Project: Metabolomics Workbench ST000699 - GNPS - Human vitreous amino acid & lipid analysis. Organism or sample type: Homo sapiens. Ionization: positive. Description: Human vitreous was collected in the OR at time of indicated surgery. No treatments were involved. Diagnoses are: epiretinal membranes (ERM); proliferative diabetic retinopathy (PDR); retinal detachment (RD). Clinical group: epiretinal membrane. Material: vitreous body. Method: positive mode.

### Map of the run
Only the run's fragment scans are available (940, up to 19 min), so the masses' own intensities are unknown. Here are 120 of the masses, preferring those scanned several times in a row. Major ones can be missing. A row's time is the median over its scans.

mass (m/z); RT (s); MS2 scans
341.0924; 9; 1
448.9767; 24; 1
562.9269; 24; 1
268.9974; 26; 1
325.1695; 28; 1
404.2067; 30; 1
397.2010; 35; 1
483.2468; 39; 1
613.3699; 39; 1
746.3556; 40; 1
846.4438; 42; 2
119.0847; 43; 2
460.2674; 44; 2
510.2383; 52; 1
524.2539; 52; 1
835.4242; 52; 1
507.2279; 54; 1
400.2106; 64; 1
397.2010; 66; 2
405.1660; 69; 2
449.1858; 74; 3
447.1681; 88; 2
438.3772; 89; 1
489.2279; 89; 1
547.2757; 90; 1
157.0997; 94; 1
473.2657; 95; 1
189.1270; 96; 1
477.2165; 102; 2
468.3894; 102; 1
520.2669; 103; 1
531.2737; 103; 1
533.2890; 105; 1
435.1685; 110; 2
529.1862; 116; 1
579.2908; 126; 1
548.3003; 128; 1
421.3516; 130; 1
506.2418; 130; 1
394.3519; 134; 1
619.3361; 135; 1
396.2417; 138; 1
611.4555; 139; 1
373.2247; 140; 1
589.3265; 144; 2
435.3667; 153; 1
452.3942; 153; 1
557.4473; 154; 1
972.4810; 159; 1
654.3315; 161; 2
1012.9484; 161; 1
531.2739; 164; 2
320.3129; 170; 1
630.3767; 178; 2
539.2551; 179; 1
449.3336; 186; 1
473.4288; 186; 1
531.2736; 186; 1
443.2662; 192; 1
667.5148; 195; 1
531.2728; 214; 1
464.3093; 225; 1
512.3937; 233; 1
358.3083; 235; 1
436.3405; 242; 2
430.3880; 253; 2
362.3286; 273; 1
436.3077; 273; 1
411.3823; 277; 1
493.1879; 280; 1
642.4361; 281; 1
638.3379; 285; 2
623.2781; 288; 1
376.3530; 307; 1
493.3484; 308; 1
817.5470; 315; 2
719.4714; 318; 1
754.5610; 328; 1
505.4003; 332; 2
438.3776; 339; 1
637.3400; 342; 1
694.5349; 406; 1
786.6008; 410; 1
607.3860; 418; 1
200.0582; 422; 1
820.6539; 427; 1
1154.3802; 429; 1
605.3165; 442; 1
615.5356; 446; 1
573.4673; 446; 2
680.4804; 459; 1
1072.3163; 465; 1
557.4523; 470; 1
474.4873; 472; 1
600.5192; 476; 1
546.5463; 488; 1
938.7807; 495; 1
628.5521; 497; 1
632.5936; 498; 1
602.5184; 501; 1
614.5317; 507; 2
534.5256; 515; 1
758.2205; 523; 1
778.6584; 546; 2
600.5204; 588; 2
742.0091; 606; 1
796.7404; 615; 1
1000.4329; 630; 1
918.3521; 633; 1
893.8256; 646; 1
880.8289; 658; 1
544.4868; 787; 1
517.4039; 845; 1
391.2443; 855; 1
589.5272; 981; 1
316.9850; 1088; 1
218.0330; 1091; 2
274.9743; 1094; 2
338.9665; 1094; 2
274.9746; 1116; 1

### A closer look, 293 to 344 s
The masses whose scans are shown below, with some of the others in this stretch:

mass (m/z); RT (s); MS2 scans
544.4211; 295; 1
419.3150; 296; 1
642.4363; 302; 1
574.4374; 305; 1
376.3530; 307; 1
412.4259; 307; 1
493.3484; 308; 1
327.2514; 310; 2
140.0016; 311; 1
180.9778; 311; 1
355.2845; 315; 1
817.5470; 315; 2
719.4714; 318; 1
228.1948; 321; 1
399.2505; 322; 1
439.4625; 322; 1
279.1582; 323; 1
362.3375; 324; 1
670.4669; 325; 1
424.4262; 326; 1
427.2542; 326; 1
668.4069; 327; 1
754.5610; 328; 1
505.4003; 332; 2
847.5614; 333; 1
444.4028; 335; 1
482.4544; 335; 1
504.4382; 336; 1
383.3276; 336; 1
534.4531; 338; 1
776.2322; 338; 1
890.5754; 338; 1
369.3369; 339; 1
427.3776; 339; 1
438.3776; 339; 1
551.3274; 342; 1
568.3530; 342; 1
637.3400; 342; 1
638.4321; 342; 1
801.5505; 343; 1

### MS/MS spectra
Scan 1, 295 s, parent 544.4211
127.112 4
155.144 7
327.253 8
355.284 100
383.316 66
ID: Tentative composition C30H58NO7+.
Fragment ions: 383.316 = C23H43O4+; 355.284 = C21H39O4+; 327.253 = C19H35O4+; 155.144 = C10H19O+

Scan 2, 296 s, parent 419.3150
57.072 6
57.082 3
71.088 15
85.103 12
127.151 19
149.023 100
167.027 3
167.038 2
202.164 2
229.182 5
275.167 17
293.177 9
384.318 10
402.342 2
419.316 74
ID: C26H43O4+; most likely C26H42O4 as [M+H]+. No structure assigned. A better scan would help confirm this.
Fragment ions: 419.316 = C26H43O4+ precursor; 293.177 = C17H25O4+; 275.167 = C17H23O3+; 229.182 = C13H25O3+; 149.023 = C8H5O3+

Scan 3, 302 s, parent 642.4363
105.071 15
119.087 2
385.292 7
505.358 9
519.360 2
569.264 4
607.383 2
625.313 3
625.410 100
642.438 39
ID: Tentative composition C38H60NO7+.
Ranked candidates for C38H56O7 [M+NH4]+: CCCCCCCCCCCCCCCC(=O)OCC(O)C1OC(c2ccc(C)cc2)OC2COC(c3ccc(C)cc3)OC21 (in silico) 10%; none of these 90%
Fragment ions: 642.438 = C38H60NO7+ precursor; 625.410 = C38H57O7+ (loss of NH3); 385.292 = C22H41O5+; 105.071 = C8H9+

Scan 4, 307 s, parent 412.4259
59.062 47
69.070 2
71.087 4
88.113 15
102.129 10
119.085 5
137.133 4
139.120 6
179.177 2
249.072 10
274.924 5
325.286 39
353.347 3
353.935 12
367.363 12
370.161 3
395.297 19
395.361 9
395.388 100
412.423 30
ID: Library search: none. No formula scored well. Low-mass fragments fit 102.129 C6H16N+, 88.113 C5H14N+.

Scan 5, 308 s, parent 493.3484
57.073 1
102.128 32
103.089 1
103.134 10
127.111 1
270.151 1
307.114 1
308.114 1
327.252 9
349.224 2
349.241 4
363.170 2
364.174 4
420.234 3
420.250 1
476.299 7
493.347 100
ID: Composition C27H50NaO6+; not identified further. A better scan would help confirm this.

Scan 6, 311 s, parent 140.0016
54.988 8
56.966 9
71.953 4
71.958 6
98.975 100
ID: Reads as inorganic or metal-containing ion.

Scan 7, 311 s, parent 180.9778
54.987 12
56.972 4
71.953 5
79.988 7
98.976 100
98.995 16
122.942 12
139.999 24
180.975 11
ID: Reads as inorganic or metal-containing ion.

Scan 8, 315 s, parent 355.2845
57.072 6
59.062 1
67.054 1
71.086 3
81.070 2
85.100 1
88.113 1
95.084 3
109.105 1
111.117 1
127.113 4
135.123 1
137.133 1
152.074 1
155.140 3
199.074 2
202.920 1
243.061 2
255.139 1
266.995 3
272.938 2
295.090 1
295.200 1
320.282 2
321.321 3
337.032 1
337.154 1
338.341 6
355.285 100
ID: Tentative composition C21H39O4+. A better scan would help confirm this.

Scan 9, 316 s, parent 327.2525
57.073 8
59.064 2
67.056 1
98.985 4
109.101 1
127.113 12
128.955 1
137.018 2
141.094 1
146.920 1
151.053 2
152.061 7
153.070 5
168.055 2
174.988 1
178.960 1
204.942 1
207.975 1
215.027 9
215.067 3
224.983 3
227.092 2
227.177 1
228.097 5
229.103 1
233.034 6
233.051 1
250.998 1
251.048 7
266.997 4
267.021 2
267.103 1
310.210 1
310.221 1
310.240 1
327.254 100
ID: Tentative composition C19H35O4+. A better scan would help confirm this.

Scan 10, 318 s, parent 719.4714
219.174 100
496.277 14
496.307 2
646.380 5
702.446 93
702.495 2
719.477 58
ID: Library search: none. Candidate ion formulas, none certain: C36H67N2O12+ 0.13; C40H64N4NaO6+ 0.09. Precursor loses NH3 to 702.446.

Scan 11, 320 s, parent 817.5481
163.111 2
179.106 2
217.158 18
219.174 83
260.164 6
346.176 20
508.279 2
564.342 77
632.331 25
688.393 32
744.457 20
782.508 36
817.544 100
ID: C48H73N4O7+; most likely C48H69N3O7 as [M+NH4]+. No structure assigned. Likely class: Benzene and substituted derivatives.
Ranked candidates for C48H69N3O7 [M+NH4]+: CC(C)(C)c1cc(Cn2c(=O)n(Cc3cc(C(C)(C)C)c(O)c(C(C)(C)C)c3)c(=O)n(C(O)c3cc(C(C)(C)C)c(O)c(C(C)(C)C)c3)c2=O)cc(C(C)(C)C)c1O (in silico) 12%; CC(C)(C)c1cc(Cn2c(=O)n(Cc3cc(C(C)(C)C)c(O)c(C(C)(C)C)c3)c(=O)n(Cc3cc(C(C)(C)C)c(O)c(C(C)(C)CO)c3)c2=O)cc(C(C)(C)C)c1O (in silico) 4%; none of these 84%
Fragment ions: 817.544 = C48H73N4O7+ precursor; 782.508 = C48H68N3O6+ (loss of H2O + NH3); 744.457 = C44H62N3O7+ (loss of C4H11N); 688.393 = C40H54N3O7+; 632.331 = C36H46N3O7+; 564.342 = C33H46N3O5+; 346.176 = C18H24N3O4+; 260.164 = C16H22NO2+; 219.174 = C15H23O+; 217.158 = C15H21O+

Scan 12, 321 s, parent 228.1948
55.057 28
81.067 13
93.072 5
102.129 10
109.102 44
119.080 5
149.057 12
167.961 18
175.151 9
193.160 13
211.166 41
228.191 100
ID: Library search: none. No formula scored well. Low-mass fragments fit 102.129 C6H16N+.

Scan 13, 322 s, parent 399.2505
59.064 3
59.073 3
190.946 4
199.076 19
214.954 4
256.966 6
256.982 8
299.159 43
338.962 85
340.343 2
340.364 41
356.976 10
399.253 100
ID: Tentative composition C18H40O7P+. A better scan would help confirm this.

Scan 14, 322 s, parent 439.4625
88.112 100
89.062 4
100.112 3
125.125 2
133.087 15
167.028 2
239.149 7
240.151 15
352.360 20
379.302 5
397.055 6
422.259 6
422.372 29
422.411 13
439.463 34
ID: Tentative composition C28H59N2O+. A better scan would help confirm this.
Fragment ions: 439.463 = C28H59N2O+ precursor; 352.360 = C23H46NO+ (loss of C5H13N); 88.112 = C5H14N+

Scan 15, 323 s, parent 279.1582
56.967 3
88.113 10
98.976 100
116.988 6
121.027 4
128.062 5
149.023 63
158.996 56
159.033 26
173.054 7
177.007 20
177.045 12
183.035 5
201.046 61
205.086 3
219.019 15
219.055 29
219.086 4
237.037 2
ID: Reads as calcium adduct ion (CaC10H27N2O4+).

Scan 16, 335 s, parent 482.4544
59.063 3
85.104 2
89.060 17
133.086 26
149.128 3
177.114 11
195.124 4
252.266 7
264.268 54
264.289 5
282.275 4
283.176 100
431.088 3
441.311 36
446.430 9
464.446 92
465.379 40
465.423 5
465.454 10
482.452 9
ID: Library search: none. No formula scored well. Precursor loses H2O to 464.446. Low-mass fragments fit 89.060 C4H9O2+. Often a marker: 89.060 (polyethylene glycol unit); isomers are possible.

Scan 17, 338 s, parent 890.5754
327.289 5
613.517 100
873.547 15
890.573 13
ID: C46H85NO13P+; most likely C46H81O13P as [M+NH4]+. No structure assigned.
Fragment ions: 890.573 = C46H85NO13P+ precursor; 873.547 = C46H82O13P+ (loss of NH3); 613.517 = C40H69O4+; 327.289 = C20H39O3+

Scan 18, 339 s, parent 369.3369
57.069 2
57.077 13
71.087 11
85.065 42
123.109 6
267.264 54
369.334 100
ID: Tentative composition C23H45O3+. A better scan would help confirm this.

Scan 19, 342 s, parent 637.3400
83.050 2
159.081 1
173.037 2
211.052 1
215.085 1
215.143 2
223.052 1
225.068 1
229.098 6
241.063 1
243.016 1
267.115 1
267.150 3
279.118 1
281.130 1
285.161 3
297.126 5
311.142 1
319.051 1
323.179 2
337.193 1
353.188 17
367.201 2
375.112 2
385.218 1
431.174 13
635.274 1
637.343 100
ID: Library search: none. Candidate ion formulas, none certain: C34H55O7P2+ 0.19.

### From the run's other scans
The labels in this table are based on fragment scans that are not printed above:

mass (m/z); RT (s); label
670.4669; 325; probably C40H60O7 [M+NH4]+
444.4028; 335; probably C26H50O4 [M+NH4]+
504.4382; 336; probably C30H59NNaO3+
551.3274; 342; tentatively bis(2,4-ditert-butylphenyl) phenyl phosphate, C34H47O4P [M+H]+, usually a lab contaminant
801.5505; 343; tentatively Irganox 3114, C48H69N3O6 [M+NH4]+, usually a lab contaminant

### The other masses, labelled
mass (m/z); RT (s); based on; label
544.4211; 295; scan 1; tentatively C30H58NO7+
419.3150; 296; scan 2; probably C26H42O4 [M+H]+
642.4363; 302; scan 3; tentatively C38H60NO7+
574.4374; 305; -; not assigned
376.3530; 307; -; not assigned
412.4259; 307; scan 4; not assigned
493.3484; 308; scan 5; probably C27H50NaO6+
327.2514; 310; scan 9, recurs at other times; tentatively C19H35O4+ (perhaps background, or a peak's tail)
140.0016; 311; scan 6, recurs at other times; probably an inorganic or metal-containing ion (perhaps background, or a peak's tail)
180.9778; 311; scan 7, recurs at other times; probably an inorganic or metal-containing ion (perhaps background, or a peak's tail)
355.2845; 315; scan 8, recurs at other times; tentatively C21H39O4+ (perhaps background, or a peak's tail)
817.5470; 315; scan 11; probably C48H69N3O7 [M+NH4]+
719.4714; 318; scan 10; not assigned
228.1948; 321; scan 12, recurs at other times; not assigned (perhaps background, or a peak's tail)
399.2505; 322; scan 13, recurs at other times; tentatively C18H40O7P+ (perhaps background, or a peak's tail)
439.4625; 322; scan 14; tentatively C28H59N2O+
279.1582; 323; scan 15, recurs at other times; probably a calcium adduct ion (perhaps background, or a peak's tail)
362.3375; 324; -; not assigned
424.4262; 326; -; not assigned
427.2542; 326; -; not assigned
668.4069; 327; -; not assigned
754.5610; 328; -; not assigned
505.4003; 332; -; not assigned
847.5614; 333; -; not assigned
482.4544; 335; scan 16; not assigned
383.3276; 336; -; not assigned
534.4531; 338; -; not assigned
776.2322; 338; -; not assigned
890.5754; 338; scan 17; probably C46H81O13P [M+NH4]+
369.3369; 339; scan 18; tentatively C23H45O3+
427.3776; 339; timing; probably [M+H]+ of the molecule that gives 444.4028 (C26H50O4)
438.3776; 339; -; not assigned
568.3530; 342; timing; probably [M+NH4]+ of the molecule that gives 551.3274 (tentatively bis(2,4-ditert-butylphenyl) phenyl phosphate), usually a lab contaminant
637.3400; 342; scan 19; not assigned
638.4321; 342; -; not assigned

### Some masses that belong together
- At 335 s, 2 masses probably come from one molecule, C26H50O4: 444.4028 [M+NH4]+ and 427.3776 [M+H]+.
- At 342 s, 2 masses probably come from one molecule, tentatively bis(2,4-ditert-butylphenyl) phenyl phosphate (C34H47O4P), usually a lab contaminant: 551.3274 [M+H]+ and 568.3530 [M+NH4]+.